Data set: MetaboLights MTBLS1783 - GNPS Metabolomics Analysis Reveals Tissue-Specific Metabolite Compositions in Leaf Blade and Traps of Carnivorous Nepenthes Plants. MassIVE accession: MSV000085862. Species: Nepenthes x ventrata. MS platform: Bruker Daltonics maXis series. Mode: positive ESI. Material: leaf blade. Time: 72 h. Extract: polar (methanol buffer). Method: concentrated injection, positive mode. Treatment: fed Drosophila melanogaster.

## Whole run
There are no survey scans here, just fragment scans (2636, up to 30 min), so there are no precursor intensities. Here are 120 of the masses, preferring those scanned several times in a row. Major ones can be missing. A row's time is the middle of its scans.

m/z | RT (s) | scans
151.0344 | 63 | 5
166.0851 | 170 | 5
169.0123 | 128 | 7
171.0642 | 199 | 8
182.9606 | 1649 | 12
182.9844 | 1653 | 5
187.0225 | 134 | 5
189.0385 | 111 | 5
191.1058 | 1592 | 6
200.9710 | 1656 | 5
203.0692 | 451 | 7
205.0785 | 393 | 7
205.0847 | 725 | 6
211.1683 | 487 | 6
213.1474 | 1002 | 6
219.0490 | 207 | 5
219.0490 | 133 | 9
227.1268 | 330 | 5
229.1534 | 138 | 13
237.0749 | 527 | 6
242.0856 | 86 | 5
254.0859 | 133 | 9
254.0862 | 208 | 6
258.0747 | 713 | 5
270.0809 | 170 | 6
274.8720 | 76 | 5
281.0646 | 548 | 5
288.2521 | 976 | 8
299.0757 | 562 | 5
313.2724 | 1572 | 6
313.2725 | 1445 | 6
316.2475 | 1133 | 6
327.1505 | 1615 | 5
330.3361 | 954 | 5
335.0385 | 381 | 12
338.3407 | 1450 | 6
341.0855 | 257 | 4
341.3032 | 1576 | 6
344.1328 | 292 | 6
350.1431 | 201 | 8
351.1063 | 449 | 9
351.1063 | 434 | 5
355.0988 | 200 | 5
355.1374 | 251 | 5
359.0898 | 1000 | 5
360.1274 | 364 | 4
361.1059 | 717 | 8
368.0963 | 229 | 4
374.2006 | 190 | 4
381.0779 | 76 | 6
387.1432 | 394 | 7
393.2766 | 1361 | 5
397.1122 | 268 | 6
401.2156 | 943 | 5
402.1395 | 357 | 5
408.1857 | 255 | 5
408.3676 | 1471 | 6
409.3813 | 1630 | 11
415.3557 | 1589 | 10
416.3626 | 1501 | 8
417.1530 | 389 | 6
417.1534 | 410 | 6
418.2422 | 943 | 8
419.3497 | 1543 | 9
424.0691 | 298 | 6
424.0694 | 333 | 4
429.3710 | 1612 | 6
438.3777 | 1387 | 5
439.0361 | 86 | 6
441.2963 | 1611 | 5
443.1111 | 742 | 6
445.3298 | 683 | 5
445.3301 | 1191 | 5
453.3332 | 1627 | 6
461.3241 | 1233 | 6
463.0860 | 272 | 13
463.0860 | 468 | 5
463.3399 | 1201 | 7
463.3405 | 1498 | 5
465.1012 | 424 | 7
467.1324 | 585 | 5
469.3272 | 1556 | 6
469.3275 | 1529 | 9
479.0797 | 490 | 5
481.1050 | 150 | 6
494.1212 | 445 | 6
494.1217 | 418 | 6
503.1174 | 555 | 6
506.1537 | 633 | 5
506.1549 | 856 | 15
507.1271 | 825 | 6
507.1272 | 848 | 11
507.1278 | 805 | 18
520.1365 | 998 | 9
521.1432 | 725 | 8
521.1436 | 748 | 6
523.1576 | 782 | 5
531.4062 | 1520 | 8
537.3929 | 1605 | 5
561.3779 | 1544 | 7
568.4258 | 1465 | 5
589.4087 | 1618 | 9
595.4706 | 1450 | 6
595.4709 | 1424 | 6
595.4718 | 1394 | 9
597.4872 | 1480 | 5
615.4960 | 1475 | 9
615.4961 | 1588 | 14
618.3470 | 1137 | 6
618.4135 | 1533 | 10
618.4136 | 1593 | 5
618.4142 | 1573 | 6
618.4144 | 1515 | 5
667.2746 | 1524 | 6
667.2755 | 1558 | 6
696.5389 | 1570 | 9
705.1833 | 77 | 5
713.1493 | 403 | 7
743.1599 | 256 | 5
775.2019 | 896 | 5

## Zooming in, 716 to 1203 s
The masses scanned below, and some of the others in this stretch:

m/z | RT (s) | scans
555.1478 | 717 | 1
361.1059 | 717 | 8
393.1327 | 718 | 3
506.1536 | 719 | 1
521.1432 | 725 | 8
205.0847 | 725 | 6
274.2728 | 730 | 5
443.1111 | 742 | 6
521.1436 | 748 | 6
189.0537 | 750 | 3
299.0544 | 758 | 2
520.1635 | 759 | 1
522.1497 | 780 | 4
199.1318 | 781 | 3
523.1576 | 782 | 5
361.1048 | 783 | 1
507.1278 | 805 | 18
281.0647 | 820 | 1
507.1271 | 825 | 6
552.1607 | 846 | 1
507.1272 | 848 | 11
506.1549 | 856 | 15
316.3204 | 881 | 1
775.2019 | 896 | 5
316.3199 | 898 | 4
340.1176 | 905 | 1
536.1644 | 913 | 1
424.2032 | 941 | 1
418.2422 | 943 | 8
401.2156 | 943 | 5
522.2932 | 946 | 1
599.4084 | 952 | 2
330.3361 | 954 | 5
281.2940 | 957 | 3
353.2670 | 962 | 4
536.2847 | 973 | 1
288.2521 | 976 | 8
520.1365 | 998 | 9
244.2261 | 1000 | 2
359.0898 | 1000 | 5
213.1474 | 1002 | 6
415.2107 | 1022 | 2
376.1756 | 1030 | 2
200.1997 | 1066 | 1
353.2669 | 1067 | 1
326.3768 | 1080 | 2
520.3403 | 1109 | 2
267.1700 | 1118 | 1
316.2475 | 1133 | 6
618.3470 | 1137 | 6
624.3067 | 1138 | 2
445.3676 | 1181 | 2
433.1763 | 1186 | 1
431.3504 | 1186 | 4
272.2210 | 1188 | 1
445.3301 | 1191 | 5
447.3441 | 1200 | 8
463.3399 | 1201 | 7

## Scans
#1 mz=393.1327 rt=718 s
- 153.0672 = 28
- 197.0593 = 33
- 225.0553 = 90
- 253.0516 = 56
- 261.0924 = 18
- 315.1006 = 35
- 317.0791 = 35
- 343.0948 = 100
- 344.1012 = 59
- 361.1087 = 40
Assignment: Best ion formula, uncertain: C23H21O6+. This scan alone may not settle the call.

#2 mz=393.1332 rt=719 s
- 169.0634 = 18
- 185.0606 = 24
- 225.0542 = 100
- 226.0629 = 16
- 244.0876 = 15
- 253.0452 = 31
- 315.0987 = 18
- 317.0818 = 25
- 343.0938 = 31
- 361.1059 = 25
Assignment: Best ion formula, uncertain: C23H21O6+. This scan alone may not settle the call. Confidence 0.84.
Annotated peaks:
  169.0634 = C12H9O+
  225.0542 = C14H9O3+ loss of C9H12O3
  244.0876 = C18H12O+•
  361.1059 = C22H17O5+ loss of CH4O

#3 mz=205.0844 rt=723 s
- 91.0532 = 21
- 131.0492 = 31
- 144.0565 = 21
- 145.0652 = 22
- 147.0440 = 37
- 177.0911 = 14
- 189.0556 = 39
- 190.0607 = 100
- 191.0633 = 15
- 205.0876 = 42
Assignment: The ion is C12H13O3+. This scan alone may not settle the call.

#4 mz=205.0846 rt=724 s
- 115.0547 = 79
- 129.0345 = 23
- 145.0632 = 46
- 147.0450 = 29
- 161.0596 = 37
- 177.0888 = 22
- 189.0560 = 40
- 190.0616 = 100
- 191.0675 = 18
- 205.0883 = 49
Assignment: The ion is C12H13O3+. This scan alone may not settle the call.

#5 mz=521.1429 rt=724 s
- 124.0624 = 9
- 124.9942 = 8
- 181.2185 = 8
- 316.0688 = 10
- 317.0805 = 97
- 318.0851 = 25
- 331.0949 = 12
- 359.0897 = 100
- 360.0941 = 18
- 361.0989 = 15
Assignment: Ranked ion formulas (unconfirmed): C24H24F3N4O4S+ 0.16. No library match.

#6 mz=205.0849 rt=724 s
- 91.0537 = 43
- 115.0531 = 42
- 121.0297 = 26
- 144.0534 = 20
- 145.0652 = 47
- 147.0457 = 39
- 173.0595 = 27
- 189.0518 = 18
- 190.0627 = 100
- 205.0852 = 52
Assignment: Best ion formula, uncertain: C12H13O3+. This scan alone may not settle the call. Confidence 0.86.
Annotated peaks:
  91.0537 = C7H7+ loss of C5H6O3
  115.0531 = C9H7+ loss of C3H6O3
  145.0652 = C10H9O+ loss of C2H4O2
  173.0595 = C11H9O2+ loss of CH4O
  190.0627 = C11H10O3+•
  205.0852 = C12H13O3+ (precursor)

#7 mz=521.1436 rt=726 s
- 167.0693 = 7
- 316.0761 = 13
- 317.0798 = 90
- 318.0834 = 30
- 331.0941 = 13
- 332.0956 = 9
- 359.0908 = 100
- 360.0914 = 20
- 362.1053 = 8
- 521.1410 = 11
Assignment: Mass differences fit C6H10O5 to 359.0908. No formula scored well. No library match.

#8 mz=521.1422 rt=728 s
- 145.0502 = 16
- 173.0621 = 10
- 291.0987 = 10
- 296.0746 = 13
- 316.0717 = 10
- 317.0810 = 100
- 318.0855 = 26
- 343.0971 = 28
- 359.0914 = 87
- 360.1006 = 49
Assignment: Mass differences fit C6H10O5 to 359.0914. No formula scored well. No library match.

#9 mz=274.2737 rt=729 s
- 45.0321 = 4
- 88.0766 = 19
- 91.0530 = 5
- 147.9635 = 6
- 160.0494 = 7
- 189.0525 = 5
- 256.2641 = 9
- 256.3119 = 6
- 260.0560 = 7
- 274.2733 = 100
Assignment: The ion is C16H36NO2+. This scan alone may not settle the call.

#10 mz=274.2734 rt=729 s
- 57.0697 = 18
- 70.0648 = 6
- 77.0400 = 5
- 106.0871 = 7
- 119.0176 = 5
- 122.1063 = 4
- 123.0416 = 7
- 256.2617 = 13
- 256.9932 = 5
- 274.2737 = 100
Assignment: Likely formula C16H35NO2 ([M+H]+, ion C16H36NO2+).

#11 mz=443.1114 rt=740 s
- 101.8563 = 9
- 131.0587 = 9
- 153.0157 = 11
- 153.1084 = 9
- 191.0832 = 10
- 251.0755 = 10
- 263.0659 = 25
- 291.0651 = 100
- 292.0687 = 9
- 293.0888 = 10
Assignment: No formula scored well. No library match.

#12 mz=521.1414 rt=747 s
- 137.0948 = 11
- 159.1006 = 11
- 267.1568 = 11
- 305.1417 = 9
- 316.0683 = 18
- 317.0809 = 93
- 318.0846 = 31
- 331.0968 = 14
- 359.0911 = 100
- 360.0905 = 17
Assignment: Mass differences fit C6H10O5 to 359.0911. No formula scored well. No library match.

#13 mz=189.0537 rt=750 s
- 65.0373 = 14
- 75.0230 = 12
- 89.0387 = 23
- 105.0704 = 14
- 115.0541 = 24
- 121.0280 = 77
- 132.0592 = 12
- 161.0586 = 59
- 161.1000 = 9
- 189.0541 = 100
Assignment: [M+H]+ of C11H8O3; a weak lead is Plumbagin, CC1=CC(=O)c2c(O)cccc2C1=O or something close to it. This scan alone may not settle the call. Confidence 0.50.
Structure candidates for C11H8O3 [M+H]+, most likely first:
  Plumbagin, CC1=CC(=O)c2c(O)cccc2C1=O (30%)
  Isoplumbagin, CC1=CC(=O)c2cccc(O)c2C1=O (6%)
  other (64%)
Annotated peaks:
  89.0387 = C7H5+ loss of C4H4O3
  105.0704 = C8H9+ loss of C3O3
  115.0541 = C9H7+ loss of C2H2O3
  121.0280 = C7H5O2+ loss of C4H4O
  161.0586 = C10H9O2+ loss of CO
  189.0541 = C11H9O3+ (precursor)

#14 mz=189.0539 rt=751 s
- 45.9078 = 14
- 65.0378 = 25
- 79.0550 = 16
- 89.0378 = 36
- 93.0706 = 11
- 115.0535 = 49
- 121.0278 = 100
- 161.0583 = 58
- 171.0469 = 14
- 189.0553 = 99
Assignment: [M+H]+ of C11H8O3; a weak lead is Plumbagin, CC1=CC(=O)c2c(O)cccc2C1=O or something close to it. This scan alone may not settle the call. Confidence 0.50.
Structure candidates for C11H8O3 [M+H]+, most likely first:
  Plumbagin, CC1=CC(=O)c2c(O)cccc2C1=O (30%)
  Isoplumbagin, CC1=CC(=O)c2cccc(O)c2C1=O (6%)
  other (64%)
Annotated peaks:
  65.0378 = C5H5+ loss of C6H4O3
  89.0378 = C7H5+ loss of C4H4O3
  115.0535 = C9H7+ loss of C2H2O3
  121.0278 = C7H5O2+ loss of C4H4O
  189.0553 = C11H9O3+ (precursor)

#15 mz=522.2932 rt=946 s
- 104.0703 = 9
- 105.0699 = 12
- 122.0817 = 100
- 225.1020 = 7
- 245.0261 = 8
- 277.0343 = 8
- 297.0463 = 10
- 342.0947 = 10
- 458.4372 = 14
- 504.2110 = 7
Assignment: Small ions: 105.0699 C8H9+, 104.0703 C4H10NO2+. No formula scored well. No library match.

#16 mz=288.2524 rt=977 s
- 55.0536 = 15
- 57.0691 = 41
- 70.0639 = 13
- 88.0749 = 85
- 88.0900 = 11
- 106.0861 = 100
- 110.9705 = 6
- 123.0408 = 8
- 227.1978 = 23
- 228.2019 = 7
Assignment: [M+H]+ of C16H33NO3; a weak lead is Lauryl diethanolamide, CCCCCCCCCCCC(=O)N(CCO)CCO or something close to it. Confidence 0.64.
Annotated peaks:
  55.0536 = C4H7+
  57.0691 = C4H9+
  88.0749 = C4H10NO+
  106.0861 = C4H12NO2+ loss of C12H22O

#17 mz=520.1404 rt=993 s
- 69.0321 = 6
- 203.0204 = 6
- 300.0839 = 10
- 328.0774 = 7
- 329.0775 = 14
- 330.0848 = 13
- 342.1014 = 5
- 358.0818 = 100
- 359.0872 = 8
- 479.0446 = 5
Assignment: Best ion formula, uncertain: C22H27NNaO12+.

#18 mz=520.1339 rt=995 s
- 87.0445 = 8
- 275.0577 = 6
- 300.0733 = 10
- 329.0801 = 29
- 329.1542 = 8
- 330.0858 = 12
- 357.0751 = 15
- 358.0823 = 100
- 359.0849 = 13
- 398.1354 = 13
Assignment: Mass differences fit C6H10O5 to 358.0823. Small ions: 87.0445 C4H7O2+. No formula scored well. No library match.

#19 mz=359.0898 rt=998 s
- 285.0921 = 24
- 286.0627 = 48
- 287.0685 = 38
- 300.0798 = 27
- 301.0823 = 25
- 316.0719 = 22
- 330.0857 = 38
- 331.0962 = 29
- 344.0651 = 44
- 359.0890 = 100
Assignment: Best ion formula, uncertain: C22H15O5+. This scan alone may not settle the call.

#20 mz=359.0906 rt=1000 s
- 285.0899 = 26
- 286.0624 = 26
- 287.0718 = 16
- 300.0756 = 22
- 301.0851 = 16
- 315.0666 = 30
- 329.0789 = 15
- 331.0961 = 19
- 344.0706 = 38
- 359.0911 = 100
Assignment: Best ion formula, uncertain: C22H15O5+. This scan alone may not settle the call.

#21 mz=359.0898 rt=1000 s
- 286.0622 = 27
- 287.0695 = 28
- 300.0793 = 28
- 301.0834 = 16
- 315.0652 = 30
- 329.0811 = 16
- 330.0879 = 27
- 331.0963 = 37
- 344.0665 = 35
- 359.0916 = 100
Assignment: Likely formula C22H14O5 ([M+H]+, ion C22H15O5+). Confidence 0.89.
Annotated peaks:
  286.0622 = C19H10O3+•
  287.0695 = C19H11O3+ loss of C3H4O2
  315.0652 = C20H11O4+ loss of C2H4O
  329.0811 = C21H13O4+ loss of CH2O
  330.0879 = C21H14O4+•
  331.0963 = C21H15O4+ loss of CO
  344.0665 = C21H12O5+•
  359.0916 = C22H15O5+ (precursor)

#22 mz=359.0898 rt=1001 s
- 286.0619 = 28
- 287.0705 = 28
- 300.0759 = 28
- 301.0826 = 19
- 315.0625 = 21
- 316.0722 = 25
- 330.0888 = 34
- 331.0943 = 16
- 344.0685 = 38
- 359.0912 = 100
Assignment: Likely formula C22H14O5 ([M+H]+, ion C22H15O5+). Confidence 0.75.
Annotated peaks:
  286.0619 = C19H10O3+•
  287.0705 = C19H11O3+ loss of C3H4O2
  316.0722 = C20H12O4+•
  330.0888 = C21H14O4+•
  344.0685 = C21H12O5+•
  359.0912 = C22H15O5+ (precursor)

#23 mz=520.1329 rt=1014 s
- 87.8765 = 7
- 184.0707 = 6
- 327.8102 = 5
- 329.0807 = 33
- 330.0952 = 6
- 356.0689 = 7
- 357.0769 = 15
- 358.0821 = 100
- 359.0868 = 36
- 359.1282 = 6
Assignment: Mass differences fit C6H10O5 to 358.0821. Ranked ion formulas (unconfirmed): C26H22N3O9+ 0.14. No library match.

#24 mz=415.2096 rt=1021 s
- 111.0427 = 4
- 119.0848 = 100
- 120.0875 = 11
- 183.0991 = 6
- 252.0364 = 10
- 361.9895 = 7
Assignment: Best ion formula, uncertain: C24H31O6+. Confidence 0.51.
Structure candidates for C24H30O6 [M+H]+, most likely first:
  Dimethyldibenzylidene sorbitol, Cc1ccc(C2OC3COC(c4ccc(C)c(C)c4)OC3C(C(O)CO)O2)cc1C (14%)
  other (86%)
Annotated peaks:
  119.0848 = C9H11+

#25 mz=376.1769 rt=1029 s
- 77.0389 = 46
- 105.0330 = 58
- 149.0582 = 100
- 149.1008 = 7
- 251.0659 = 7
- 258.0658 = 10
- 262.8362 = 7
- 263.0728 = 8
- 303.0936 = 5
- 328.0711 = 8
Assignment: Small ions: 77.0389 C6H5+. Ranked ion formulas (unconfirmed): C20H27ClN3O2+ 0.26. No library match.

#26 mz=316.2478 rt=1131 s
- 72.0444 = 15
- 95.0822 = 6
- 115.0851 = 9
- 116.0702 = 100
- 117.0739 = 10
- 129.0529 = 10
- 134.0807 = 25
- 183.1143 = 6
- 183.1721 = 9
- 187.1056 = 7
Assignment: The ion is C17H34NO4+. This scan alone may not settle the call. Confidence 0.98.
Annotated peaks:
  72.0444 = C3H6NO+
  116.0702 = C5H10NO2+
  134.0807 = C5H12NO3+ loss of C12H22O

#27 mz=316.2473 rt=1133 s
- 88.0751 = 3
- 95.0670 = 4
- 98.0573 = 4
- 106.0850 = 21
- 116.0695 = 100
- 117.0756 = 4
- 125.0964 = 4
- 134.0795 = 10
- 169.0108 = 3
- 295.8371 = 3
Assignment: The ion is C17H34NO4+. This scan alone may not settle the call. Confidence 0.96.
Annotated peaks:
  106.0850 = C4H12NO2+
  116.0695 = C5H10NO2+
  125.0964 = C8H13O+ loss of C9H21NO3

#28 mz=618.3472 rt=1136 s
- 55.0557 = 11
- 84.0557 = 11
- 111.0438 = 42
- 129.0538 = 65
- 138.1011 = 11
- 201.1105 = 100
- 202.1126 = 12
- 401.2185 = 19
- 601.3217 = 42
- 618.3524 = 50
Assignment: Mass differences fit NH3 to 601.3217. Small ions: 111.0438 C6H7O2+, 84.0557 C3H6N3+. No formula scored well. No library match.

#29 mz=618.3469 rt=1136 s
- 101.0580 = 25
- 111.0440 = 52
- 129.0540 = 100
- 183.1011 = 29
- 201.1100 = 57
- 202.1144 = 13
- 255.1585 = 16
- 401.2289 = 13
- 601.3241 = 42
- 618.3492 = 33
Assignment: Likely (AA-BD)3 cyclic, O=C1CCCCC(=O)OCCCCOC(=O)CCCCC(=O)OCCCCOC(=O)CCCCC(=O)OCCCCO1 (C30H48O12, [M+NH4]+). This scan alone may not settle the call. Confidence 0.76.
Structure candidates for C30H48O12 [M+NH4]+, most likely first:
  (AA-BD)3 cyclic, O=C1CCCCC(=O)OCCCCOC(=O)CCCCC(=O)OCCCCOC(=O)CCCCC(=O)OCCCCO1 (76%)
  other (24%)
Annotated peaks:
  111.0440 = C6H7O2+
  129.0540 = C6H9O3+
  183.1011 = C10H15O3+
  255.1585 = C14H23O4+
  618.3492 = C30H52NO12+ (precursor)

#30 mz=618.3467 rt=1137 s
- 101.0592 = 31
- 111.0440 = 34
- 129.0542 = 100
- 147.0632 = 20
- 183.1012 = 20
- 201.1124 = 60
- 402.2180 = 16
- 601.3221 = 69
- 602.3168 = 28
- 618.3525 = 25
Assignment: Best ion formula, uncertain: C30H52NO12+. Confidence 0.89.
Annotated peaks:
  101.0592 = C5H9O2+
  111.0440 = C6H7O2+
  129.0542 = C6H9O3+
  183.1012 = C10H15O3+
  201.1124 = C10H17O4+
  601.3221 = C30H49O12+ loss of NH3
  602.3168 = C29H48NO12+ loss of CH4
  618.3525 = C30H52NO12+ (precursor)

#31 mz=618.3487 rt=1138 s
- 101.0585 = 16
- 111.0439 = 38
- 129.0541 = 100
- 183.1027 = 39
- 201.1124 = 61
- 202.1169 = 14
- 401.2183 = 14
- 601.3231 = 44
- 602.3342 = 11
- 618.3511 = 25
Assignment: Likely (AA-BD)3 cyclic, O=C1CCCCC(=O)OCCCCOC(=O)CCCCC(=O)OCCCCOC(=O)CCCCC(=O)OCCCCO1 (C30H48O12, [M+NH4]+). This scan alone may not settle the call. Confidence 0.76.
Structure candidates for C30H48O12 [M+NH4]+, most likely first:
  (AA-BD)3 cyclic, O=C1CCCCC(=O)OCCCCOC(=O)CCCCC(=O)OCCCCOC(=O)CCCCC(=O)OCCCCO1 (76%)
  other (24%)
Annotated peaks:
  101.0585 = C5H9O2+
  111.0439 = C6H7O2+
  129.0541 = C6H9O3+
  201.1124 = C10H17O4+
  618.3511 = C30H52NO12+ (precursor)

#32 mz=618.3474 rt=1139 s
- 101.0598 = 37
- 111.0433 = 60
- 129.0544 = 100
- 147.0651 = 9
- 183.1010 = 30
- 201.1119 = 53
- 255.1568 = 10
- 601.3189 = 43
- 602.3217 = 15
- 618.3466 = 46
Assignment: Tentatively (AA-BD)3 cyclic, O=C1CCCCC(=O)OCCCCOC(=O)CCCCC(=O)OCCCCOC(=O)CCCCC(=O)OCCCCO1 (C30H48O12, [M+NH4]+). Confidence 0.54.
Structure candidates for C30H48O12 [M+NH4]+, most likely first:
  (AA-BD)3 cyclic, O=C1CCCCC(=O)OCCCCOC(=O)CCCCC(=O)OCCCCOC(=O)CCCCC(=O)OCCCCO1 (54%)
  other (46%)
Annotated peaks:
  101.0598 = C5H9O2+
  111.0433 = C6H7O2+
  129.0544 = C6H9O3+
  147.0651 = C6H11O4+
  183.1010 = C10H15O3+
  201.1119 = C10H17O4+
  601.3189 = C30H49O12+ loss of NH3
  618.3466 = C30H52NO12+ (precursor)

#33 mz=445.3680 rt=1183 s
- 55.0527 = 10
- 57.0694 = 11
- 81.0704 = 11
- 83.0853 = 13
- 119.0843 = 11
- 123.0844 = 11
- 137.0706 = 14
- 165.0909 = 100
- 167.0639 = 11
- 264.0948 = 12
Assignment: Likely formula C29H48O3 ([M+H]+, ion C29H49O3+). This scan alone may not settle the call. Confidence 0.75.
Annotated peaks:
  57.0694 = C4H9+
  81.0704 = C6H9+
  83.0853 = C6H11+
  119.0843 = C9H11+
  165.0909 = C10H13O2+

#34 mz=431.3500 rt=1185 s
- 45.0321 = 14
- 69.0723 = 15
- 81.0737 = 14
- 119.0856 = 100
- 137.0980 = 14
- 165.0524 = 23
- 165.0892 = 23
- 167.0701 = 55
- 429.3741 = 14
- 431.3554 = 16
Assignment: The ion is C28H47O3+.

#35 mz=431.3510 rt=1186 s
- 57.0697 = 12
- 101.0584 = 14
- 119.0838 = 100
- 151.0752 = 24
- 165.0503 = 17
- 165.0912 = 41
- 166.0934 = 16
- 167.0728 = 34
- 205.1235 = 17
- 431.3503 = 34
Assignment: Best ion formula, uncertain: C28H47O3+. Some main peaks are unassigned, so the spectrum may be mixed.

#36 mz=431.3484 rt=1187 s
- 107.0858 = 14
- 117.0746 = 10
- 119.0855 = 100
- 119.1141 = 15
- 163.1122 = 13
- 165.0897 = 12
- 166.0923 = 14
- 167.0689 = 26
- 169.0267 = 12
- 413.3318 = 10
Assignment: Best ion formula, uncertain: C28H47O3+. This scan alone may not settle the call. Confidence 0.85.
Annotated peaks:
  107.0858 = C8H11+
  119.0855 = C9H11+
  163.1122 = C11H15O+
  165.0897 = C10H13O2+
  167.0689 = C9H11O3+

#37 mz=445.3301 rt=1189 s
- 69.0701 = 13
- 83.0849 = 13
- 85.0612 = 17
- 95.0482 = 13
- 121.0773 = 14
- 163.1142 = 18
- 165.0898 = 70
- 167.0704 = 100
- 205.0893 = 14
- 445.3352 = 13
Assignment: Best ion formula, uncertain: C28H45O4+. Confidence 0.82.
Annotated peaks:
  69.0701 = C5H9+
  83.0849 = C6H11+
  95.0482 = C6H7O+
  165.0898 = C10H13O2+
  167.0704 = C9H11O3+
  445.3352 = C28H45O4+ (precursor)

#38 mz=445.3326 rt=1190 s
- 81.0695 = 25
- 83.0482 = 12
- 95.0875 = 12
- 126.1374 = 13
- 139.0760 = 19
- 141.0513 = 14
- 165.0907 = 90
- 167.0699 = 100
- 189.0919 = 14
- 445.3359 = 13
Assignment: Small ions: 81.0695 C6H9+. Ranked ion formulas (unconfirmed): C25H49O4S+ 0.27. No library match.

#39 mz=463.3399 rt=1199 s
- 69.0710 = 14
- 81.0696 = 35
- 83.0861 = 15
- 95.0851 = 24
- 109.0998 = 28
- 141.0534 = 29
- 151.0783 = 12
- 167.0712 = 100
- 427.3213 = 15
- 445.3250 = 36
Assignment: The ion is C28H47O5+.

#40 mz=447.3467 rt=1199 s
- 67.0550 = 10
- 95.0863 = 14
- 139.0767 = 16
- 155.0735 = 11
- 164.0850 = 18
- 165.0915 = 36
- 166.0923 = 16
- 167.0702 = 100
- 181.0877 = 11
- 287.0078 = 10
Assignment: Best ion formula, uncertain: C28H47O4+. This scan alone may not settle the call. Confidence 0.76.
Annotated peaks:
  67.0550 = C5H7+
  95.0863 = C7H11+
  165.0915 = C10H13O2+
  167.0702 = C9H11O3+

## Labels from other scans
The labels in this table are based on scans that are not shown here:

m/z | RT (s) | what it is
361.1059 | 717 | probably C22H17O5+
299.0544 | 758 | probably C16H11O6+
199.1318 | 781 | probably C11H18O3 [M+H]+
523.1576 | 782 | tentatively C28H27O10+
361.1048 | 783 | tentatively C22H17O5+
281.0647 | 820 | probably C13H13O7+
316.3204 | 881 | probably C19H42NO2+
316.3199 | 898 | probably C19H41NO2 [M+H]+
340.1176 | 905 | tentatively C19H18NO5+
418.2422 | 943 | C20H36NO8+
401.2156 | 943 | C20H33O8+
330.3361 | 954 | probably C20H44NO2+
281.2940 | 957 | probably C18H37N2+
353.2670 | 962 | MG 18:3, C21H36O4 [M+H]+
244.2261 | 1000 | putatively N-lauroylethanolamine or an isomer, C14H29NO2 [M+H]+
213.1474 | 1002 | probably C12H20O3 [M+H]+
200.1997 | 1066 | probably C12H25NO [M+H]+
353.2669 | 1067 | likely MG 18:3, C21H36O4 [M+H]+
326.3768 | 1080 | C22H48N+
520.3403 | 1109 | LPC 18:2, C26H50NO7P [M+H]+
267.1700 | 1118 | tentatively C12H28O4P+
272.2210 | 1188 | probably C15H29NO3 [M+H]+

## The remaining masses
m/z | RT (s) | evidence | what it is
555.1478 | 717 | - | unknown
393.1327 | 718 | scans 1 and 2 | tentatively C23H21O6+
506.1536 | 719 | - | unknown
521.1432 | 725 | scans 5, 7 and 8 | unknown
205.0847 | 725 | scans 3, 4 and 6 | probably C12H13O3+
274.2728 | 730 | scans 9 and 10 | probably C16H35NO2 [M+H]+
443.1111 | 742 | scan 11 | unknown
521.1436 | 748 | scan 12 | unknown
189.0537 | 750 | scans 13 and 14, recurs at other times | tentatively Plumbagin or an isomer, C11H8O3 [M+H]+ (perhaps background, or a peak's tail)
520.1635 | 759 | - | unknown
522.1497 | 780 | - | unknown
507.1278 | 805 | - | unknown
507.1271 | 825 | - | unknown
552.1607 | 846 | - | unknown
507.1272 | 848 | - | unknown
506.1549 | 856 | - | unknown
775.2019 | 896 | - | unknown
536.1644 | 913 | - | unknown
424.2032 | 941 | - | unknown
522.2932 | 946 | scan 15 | unknown
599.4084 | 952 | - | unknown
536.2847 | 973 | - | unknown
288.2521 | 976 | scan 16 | tentatively Lauryl diethanolamide or an isomer, C16H33NO3 [M+H]+, usually a lab contaminant
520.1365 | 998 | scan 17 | tentatively C22H27NNaO12+
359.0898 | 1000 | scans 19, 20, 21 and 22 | probably C22H14O5 [M+H]+
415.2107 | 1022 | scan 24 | tentatively C24H31O6+
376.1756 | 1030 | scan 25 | unknown
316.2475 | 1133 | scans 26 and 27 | probably C17H34NO4+
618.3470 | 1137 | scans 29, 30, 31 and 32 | likely (AA-BD)3 cyclic, C30H48O12 [M+NH4]+, usually a lab contaminant
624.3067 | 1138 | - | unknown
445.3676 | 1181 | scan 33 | probably C29H48O3 [M+H]+
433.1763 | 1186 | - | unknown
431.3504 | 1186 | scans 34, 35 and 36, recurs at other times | probably C28H47O3+ (perhaps background, or a peak's tail)
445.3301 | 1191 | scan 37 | tentatively C28H45O4+
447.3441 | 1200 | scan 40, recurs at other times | tentatively C28H47O4+ (perhaps background, or a peak's tail)
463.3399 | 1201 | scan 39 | probably C28H47O5+